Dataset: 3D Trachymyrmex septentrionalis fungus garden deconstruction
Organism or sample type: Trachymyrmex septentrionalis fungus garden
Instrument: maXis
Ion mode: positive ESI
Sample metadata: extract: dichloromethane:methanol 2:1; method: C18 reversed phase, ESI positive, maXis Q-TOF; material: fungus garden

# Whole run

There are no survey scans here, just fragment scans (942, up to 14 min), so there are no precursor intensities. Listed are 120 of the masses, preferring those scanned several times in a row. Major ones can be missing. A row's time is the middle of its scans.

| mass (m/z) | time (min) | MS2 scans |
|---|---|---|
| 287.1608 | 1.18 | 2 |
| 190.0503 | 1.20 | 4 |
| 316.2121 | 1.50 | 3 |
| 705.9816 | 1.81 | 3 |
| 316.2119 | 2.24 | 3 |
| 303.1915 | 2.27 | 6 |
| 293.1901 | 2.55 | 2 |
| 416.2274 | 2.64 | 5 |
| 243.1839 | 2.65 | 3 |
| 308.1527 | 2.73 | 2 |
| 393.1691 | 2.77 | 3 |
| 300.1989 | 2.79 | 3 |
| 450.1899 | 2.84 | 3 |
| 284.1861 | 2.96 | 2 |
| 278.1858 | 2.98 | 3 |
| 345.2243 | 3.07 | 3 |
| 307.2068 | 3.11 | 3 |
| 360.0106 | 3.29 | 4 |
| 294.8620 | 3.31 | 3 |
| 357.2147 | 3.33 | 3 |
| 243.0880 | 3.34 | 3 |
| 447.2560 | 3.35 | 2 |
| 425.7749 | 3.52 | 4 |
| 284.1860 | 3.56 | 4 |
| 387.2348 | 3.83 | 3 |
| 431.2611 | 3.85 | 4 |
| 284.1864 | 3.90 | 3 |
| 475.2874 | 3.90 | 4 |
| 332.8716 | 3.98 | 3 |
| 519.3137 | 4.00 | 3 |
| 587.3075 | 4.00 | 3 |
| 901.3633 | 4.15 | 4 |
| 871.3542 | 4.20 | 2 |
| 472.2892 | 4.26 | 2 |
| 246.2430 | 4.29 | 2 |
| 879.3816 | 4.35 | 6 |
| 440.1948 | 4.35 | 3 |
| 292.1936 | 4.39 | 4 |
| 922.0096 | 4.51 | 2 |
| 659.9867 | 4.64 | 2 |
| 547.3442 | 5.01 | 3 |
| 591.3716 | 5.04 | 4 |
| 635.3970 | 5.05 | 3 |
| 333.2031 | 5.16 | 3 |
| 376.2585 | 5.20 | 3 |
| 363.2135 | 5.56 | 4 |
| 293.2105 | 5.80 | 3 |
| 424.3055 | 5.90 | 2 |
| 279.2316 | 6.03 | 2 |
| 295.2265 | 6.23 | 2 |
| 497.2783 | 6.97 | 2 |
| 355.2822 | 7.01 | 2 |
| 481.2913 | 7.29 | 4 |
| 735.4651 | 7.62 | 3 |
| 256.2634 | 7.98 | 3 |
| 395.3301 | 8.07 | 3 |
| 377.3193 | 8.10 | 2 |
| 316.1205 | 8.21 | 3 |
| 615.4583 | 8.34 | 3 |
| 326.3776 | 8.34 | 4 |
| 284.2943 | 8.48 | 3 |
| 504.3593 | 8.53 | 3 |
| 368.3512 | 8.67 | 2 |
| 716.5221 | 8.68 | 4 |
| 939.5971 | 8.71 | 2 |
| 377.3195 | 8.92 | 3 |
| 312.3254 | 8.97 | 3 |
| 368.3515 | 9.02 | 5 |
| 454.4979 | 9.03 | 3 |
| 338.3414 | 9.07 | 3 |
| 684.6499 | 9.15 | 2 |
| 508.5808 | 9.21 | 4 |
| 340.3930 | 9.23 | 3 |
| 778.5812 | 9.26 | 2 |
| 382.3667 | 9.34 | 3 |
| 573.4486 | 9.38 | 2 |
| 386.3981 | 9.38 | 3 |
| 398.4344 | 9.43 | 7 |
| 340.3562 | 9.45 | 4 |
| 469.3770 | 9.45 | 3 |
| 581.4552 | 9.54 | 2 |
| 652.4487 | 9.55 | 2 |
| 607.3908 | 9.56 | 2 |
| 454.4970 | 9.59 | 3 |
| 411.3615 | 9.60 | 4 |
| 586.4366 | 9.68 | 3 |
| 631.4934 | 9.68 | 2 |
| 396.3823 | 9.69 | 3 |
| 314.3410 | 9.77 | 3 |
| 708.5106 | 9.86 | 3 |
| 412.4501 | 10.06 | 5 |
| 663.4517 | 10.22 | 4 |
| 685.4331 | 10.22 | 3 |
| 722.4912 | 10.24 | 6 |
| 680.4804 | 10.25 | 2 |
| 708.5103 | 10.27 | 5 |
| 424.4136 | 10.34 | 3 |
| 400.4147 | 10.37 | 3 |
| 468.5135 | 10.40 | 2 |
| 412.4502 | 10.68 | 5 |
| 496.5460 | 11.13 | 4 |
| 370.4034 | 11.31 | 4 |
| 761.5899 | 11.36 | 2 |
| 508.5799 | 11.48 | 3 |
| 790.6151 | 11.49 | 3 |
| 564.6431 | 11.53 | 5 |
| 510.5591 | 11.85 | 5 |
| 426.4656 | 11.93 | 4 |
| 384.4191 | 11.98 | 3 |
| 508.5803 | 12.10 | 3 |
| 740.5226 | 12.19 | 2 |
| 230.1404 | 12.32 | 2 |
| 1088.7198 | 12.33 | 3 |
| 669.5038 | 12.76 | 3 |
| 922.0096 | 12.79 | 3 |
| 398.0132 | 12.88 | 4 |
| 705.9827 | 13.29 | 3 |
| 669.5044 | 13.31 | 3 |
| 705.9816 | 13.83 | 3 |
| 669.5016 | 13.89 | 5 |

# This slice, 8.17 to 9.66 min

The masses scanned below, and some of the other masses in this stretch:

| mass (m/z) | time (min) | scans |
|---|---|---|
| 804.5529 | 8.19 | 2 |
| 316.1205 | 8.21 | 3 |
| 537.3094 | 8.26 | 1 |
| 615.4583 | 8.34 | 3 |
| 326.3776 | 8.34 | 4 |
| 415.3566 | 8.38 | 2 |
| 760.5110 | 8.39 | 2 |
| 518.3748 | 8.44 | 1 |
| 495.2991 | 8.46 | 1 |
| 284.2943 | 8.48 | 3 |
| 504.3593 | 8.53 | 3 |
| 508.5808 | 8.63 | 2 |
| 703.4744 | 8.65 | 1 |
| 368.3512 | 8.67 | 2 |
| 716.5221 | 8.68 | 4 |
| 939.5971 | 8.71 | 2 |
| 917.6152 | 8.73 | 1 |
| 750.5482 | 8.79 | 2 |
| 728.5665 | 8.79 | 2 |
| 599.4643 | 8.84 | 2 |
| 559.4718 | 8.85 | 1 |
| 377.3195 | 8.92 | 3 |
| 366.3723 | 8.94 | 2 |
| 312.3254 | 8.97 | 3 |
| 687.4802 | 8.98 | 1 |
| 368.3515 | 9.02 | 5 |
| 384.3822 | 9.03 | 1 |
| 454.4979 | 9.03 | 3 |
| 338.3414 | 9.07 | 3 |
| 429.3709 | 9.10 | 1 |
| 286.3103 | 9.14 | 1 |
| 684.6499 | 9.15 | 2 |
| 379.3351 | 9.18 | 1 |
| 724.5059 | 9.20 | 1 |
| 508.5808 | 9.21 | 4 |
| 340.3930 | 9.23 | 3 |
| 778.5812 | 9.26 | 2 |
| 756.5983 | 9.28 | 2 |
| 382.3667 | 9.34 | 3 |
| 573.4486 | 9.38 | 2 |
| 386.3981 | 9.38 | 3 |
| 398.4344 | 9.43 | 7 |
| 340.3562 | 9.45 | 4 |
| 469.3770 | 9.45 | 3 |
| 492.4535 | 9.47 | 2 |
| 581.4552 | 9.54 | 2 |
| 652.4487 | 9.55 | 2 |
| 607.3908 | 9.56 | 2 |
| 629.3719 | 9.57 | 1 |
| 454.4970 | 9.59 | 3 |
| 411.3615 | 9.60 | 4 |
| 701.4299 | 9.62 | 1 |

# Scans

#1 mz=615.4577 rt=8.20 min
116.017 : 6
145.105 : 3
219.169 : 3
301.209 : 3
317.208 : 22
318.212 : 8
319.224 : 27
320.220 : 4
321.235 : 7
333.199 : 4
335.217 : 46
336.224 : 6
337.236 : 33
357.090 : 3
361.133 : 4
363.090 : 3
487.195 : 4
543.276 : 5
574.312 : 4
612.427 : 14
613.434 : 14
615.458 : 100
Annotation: Ion formula probably C36H64NaO6+.

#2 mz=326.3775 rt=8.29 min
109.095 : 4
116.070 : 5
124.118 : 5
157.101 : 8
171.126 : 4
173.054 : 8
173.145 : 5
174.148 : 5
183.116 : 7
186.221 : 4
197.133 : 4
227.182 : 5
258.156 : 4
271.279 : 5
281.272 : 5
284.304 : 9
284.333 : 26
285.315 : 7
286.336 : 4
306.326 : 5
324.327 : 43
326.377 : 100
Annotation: Ion formula probably C22H48N+.

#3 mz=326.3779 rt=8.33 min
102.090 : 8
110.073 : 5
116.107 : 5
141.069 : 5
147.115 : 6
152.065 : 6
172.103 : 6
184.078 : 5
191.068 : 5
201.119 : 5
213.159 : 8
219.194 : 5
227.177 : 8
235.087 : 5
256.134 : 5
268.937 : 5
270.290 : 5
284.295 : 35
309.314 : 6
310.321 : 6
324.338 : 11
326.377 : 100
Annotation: Ion formula probably C22H48N+.

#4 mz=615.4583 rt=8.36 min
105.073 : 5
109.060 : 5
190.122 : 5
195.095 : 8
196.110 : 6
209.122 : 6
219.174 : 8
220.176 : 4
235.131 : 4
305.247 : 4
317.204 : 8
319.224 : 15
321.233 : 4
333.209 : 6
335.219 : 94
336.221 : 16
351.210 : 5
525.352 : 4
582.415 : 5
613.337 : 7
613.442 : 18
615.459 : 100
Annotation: Ion formula probably C36H64NaO6+.
Annotated peaks: m/z 219.174 C15H23O+ | m/z 235.131 C12H20NaO3+ | m/z 319.224 C18H32NaO3+ | m/z 333.209 C20H29O4+ | m/z 335.219 C18H32NaO4+ | m/z 615.459 C36H64NaO6+ precursor

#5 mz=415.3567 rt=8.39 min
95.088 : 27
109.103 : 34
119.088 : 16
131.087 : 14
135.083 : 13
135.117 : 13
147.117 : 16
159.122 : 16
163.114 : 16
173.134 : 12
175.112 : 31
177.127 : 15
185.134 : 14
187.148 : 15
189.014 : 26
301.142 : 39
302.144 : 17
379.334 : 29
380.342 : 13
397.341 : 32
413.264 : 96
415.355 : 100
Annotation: Ion formula probably C28H47O2+.

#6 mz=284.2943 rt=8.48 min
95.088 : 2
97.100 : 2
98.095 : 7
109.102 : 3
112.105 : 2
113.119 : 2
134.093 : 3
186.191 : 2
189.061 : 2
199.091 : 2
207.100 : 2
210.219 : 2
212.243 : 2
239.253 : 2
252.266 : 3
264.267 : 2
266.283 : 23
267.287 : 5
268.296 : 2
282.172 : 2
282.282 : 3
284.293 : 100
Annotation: Unknown.

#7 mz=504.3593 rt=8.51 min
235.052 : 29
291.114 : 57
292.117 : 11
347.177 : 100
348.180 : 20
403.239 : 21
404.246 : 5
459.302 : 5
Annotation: [M+NH4]+ of C30H47O3P; best candidate, uncertain: bis(2,4-ditert-butylphenyl) ethyl phosphite, CCOP(Oc1ccc(C(C)(C)C)cc1C(C)(C)C)Oc1ccc(C(C)(C)C)cc1C(C)(C)C. This scan alone may not settle the call.
Possible structures for C30H47O3P [M+NH4]+ (probability): bis(2,4-ditert-butylphenyl) ethyl phosphite, CCOP(Oc1ccc(C(C)(C)C)cc1C(C)(C)C)Oc1ccc(C(C)(C)C)cc1C(C)(C)C, p=0.58 | none of these, p=0.42
Annotated peaks: m/z 235.052 C12H12O3P+ | m/z 291.114 C16H20O3P+ | m/z 347.177 C20H28O3P+ | m/z 403.239 C24H36O3P+ | m/z 459.302 C28H44O3P+ (C2H7N lost)

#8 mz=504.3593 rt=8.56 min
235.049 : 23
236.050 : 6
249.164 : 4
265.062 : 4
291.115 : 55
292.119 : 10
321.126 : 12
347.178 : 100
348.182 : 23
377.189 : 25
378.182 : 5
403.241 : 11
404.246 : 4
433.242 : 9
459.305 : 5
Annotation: [M+NH4]+ of C30H47O3P; best candidate, uncertain: bis(2,4-ditert-butylphenyl) ethyl phosphite, CCOP(Oc1ccc(C(C)(C)C)cc1C(C)(C)C)Oc1ccc(C(C)(C)C)cc1C(C)(C)C. This scan alone may not settle the call.
Possible structures for C30H47O3P [M+NH4]+ (probability): bis(2,4-ditert-butylphenyl) ethyl phosphite, CCOP(Oc1ccc(C(C)(C)C)cc1C(C)(C)C)Oc1ccc(C(C)(C)C)cc1C(C)(C)C, p=0.58 | none of these, p=0.42
Annotated peaks: m/z 249.164 C19H21+ | m/z 291.115 C16H20O3P+ | m/z 347.178 C20H28O3P+ | m/z 403.241 C24H36O3P+ | m/z 459.305 C28H44O3P+ (C2H7N lost)

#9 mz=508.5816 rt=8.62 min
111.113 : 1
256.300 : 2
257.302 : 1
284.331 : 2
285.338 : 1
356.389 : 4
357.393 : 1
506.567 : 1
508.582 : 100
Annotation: Composition C35H74N+; not identified further. This scan alone may not settle the call.

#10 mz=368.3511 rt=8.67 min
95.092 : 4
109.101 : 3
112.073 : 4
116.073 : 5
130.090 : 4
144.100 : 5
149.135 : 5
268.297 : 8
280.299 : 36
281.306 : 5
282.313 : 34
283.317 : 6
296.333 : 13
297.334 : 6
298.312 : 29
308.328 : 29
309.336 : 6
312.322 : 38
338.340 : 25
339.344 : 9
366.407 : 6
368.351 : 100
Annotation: Ion formula probably C23H46NO2+. This scan alone may not settle the call.

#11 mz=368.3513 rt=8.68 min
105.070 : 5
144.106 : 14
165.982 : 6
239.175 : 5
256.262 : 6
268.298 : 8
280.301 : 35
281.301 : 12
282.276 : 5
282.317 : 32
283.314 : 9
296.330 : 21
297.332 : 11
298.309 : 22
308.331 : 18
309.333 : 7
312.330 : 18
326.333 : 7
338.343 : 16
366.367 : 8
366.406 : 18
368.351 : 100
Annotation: Ion formula probably C23H46NO2+. This scan alone may not settle the call.

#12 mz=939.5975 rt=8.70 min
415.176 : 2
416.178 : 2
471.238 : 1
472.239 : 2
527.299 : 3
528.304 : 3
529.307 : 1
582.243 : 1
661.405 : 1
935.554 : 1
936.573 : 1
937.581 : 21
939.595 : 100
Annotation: Ion formula probably C56H84NaO10+. This ion alone may not settle the call.

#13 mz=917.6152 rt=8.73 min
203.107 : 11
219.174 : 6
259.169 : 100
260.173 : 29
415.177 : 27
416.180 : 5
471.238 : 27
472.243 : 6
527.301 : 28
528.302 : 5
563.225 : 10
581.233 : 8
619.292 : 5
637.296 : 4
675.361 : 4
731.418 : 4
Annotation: Likely CC(C)(C)c1cc(CCC(=O)OCC(CO)(COC(=O)CCc2cc(C(C)(C)C)c(O)c(C(C)(C)C)c2)COC(=O)CCc2cc(C(C)(C)C)c(O)c(C(C)(C)C)c2)cc(C(C)(C)C)c1O (C56H84O10, [M+H]+).
Possible structures for C56H84O10 [M+H]+ (probability): CC(C)(C)c1cc(CCC(=O)OCC(CO)(COC(=O)CCc2cc(C(C)(C)C)c(O)c(C(C)(C)C)c2)COC(=O)CCc2cc(C(C)(C)C)c(O)c(C(C)(C)C)c2)cc(C(C)(C)C)c1O, p=0.72 | none of these, p=0.28
Annotated peaks: m/z 203.107 C13H15O2+ | m/z 219.174 C15H23O+ (*Cc1cc(C(C)(C)C)c(O)c(C(C)(C)C)c1) | m/z 259.169 C17H23O2+ | m/z 415.177 C23H27O7+ | m/z 471.238 C27H35O7+ | m/z 527.301 C31H43O7+ | m/z 619.292 C36H43O9+ | m/z 731.418 C44H59O9+

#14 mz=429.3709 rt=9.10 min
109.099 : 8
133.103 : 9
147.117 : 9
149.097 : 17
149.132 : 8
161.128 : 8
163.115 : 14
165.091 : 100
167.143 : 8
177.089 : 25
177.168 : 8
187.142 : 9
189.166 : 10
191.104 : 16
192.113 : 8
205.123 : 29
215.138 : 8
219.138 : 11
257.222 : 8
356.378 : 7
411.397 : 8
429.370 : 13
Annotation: Composition C29H49O2+; not identified further.
Annotated peaks: m/z 147.117 C11H15+ | m/z 149.097 C10H13O+ | m/z 149.132 C11H17+ | m/z 165.091 C10H13O2+ | m/z 167.143 C11H19O+ | m/z 205.123 C13H17O2+ | m/z 219.138 C14H19O2+ | m/z 429.370 C29H49O2+ precursor

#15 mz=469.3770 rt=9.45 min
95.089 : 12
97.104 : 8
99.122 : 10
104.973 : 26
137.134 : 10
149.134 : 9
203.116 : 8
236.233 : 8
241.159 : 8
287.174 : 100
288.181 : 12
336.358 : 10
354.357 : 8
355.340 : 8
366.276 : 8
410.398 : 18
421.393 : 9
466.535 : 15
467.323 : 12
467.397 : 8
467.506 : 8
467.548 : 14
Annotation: Small ions: 149.134 C11H17+.

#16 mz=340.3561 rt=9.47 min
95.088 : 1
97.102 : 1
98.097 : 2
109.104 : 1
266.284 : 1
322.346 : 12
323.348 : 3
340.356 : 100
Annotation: Mass differences fit H2O to 322.346. Small ions: 98.097 C6H12N+, 97.102 C7H13+.

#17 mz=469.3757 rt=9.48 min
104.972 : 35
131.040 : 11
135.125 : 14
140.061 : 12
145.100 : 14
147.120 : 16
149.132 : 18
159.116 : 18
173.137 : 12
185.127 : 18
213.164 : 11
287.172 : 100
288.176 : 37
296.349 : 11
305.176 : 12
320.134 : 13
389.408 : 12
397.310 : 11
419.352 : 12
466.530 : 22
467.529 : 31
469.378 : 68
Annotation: Unknown.

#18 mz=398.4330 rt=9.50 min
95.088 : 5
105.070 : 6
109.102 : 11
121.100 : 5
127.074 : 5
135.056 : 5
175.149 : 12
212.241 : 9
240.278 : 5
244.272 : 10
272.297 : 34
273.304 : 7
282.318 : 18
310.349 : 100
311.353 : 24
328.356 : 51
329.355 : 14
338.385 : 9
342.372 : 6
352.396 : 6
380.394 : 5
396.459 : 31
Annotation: Composition C26H56NO+; not identified further. This scan alone may not settle the call.
Annotated peaks: m/z 109.102 C8H13+ | m/z 272.297 C17H38NO+ | m/z 282.318 C19H40N+ | m/z 310.349 C21H44N+ (C5H12O lost) | m/z 342.372 C22H48NO+ (C4H8 lost) | m/z 352.396 C24H50N+ (C2H6O lost)

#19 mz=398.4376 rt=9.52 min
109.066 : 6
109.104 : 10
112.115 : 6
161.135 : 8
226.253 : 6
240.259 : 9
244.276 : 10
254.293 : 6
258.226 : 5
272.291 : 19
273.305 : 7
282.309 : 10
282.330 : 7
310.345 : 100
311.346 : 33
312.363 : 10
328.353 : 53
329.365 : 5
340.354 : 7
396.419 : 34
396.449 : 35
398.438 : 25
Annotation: Composition C26H56NO+; not identified further. This scan alone may not settle the call.

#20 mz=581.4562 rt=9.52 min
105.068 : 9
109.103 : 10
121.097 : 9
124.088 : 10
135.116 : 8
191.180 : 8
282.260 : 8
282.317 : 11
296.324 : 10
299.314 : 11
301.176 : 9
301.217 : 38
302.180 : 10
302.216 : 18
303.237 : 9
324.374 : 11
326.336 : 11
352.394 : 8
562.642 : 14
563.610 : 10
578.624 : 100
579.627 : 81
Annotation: Ion formula probably C38H61O4+. Some main peaks are unassigned, so the spectrum may be mixed.

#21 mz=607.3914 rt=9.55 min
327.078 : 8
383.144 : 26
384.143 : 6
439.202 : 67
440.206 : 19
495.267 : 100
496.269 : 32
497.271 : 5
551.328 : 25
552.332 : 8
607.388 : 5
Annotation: Ion C38H56O4P+, likely [M+H]+ of C38H55O4P; structure open. Likely class: Organic phosphoric acids and derivatives.
Possible structures for C38H55O4P [M+H]+ (probability): CC(C)(C)c1ccc(OP(=O)(Oc2ccc(C(C)(C)C)cc2C(C)(C)C)Oc2ccc(C(C)(C)C)cc2C(C)(C)C)cc1 (in silico), p=0.20 | none of these, p=0.80
Annotated peaks: m/z 327.078 C18H16O4P+ | m/z 383.144 C22H24O4P+ | m/z 439.202 C26H32O4P+ | m/z 495.267 C30H40O4P+ | m/z 551.328 C34H48O4P+ (C4H8 lost) | m/z 607.388 C38H56O4P+ precursor

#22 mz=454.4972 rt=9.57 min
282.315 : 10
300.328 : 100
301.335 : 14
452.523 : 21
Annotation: Ion formula probably C30H64NO+.
Annotated peaks: m/z 282.315 C19H40N+ | m/z 300.328 C19H42NO+

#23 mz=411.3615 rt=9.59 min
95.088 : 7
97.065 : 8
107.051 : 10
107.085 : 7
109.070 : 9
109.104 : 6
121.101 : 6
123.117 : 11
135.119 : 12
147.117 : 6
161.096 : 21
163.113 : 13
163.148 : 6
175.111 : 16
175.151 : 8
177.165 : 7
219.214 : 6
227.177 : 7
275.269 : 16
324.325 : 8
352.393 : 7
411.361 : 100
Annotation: Composition C29H47O+; not identified further.

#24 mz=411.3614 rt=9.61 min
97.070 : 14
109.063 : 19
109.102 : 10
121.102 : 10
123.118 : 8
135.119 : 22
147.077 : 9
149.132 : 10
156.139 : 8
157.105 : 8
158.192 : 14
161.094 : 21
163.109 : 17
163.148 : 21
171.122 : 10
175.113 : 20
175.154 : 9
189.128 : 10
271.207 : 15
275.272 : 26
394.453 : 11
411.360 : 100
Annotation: Small ions: 163.148 C12H19+, 158.192 C10H24N+, 123.118 C9H15+, 121.102 C9H13+, 109.102 C8H13+.

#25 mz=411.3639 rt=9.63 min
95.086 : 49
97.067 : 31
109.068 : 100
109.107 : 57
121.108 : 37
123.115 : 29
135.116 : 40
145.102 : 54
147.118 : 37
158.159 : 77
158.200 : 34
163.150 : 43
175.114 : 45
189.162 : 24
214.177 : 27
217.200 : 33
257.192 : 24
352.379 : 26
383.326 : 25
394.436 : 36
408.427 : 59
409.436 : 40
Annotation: Composition C29H47O+; not identified further. This scan alone may not settle the call.

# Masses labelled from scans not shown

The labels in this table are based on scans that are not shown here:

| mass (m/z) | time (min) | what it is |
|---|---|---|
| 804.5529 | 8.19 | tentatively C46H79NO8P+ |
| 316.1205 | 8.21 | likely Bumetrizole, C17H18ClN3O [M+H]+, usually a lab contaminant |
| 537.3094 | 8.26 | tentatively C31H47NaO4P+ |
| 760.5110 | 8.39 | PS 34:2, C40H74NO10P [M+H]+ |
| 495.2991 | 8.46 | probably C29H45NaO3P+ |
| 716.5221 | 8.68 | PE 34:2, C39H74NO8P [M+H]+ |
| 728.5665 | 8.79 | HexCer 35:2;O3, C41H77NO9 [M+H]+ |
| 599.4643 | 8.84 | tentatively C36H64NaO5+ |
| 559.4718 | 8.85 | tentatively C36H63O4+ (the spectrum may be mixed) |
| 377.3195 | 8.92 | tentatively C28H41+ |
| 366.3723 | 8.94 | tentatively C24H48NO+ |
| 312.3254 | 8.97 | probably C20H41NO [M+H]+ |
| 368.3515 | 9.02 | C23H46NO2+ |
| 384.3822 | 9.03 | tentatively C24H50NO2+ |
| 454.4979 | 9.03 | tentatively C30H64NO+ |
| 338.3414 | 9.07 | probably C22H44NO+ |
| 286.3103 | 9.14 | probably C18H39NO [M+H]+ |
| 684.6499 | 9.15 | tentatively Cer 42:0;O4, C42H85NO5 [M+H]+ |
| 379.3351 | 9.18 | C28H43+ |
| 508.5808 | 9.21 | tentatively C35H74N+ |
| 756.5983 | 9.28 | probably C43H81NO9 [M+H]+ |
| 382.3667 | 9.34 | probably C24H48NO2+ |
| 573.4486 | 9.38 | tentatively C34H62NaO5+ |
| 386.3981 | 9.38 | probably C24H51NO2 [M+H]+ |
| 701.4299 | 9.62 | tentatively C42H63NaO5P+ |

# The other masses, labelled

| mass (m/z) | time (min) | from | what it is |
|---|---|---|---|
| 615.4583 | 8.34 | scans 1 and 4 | tentatively C36H64NaO6+ |
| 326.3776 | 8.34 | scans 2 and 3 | tentatively C22H48N+ |
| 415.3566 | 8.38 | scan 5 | tentatively C28H47O2+ |
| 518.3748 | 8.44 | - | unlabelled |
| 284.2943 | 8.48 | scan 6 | unlabelled |
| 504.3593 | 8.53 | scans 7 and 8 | tentatively bis(2,4-ditert-butylphenyl) ethyl phosphite, C30H47O3P [M+NH4]+, usually a lab contaminant |
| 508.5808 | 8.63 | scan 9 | probably C35H74N+ |
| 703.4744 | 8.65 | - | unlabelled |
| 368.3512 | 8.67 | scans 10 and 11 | tentatively C23H46NO2+ |
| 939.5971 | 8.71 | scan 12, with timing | probably [M+Na]+ of the molecule that gives 917.6152 (C56H84O10), usually a lab contaminant |
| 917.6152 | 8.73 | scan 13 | likely CC(C)(C)c1cc(CCC(=O)OCC(CO)(COC(=O)CCc2cc(C(C)(C)C)c(O)c(C(C)(C)C)c2)COC(=O)CCc2cc(C(C)(C)C)c(O)c(C(C)(C)C)c2)cc(C(C)(C)C)c1O, C56H84O10 [M+H]+, usually a lab contaminant |
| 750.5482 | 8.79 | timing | probably [M+Na]+ of the molecule that gives 728.5665 (HexCer 35:2;O3) |
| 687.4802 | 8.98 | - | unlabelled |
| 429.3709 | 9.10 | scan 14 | C29H49O2+ |
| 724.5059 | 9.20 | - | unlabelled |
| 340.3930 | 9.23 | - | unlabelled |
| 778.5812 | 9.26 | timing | probably [M+Na]+ of the molecule that gives 756.5983 (C43H81NO9) |
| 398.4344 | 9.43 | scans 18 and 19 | probably C26H56NO+ |
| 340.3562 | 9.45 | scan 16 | unlabelled |
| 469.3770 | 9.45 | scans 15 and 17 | unlabelled |
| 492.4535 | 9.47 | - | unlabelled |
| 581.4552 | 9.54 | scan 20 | tentatively C38H61O4+ (the spectrum may be mixed) |
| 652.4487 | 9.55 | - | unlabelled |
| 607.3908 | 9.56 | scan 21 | probably C38H55O4P [M+H]+ |
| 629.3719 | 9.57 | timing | probably [M+Na]+ of the molecule that gives 607.3908 (C38H55O4P) |
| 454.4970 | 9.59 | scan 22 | tentatively C30H64NO+ |
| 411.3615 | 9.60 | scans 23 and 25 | probably C29H47O+ |

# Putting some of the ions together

- At 8.73 min, 2 masses probably come from one molecule, likely CC(C)(C)c1cc(CCC(=O)OCC(CO)(COC(=O)CCc2cc(C(C)(C)C)c(O)c(C(C)(C)C)c2)COC(=O)CCc2cc(C(C)(C)C)c(O)c(C(C)(C)C)c2)cc(C(C)(C)C)c1O (C56H84O10), usually a lab contaminant: 917.6152 [M+H]+ and 939.5971 [M+Na]+.
- At 8.79 min, 2 masses probably come from one molecule, HexCer 35:2;O3 (C41H77NO9): 728.5665 [M+H]+ and 750.5482 [M+Na]+.
- At 9.28 min, 2 masses probably come from one molecule, C43H81NO9: 756.5983 [M+H]+ and 778.5812 [M+Na]+.
- At 9.56 min, 2 masses probably come from one molecule, C38H55O4P: 607.3908 [M+H]+ and 629.3719 [M+Na]+.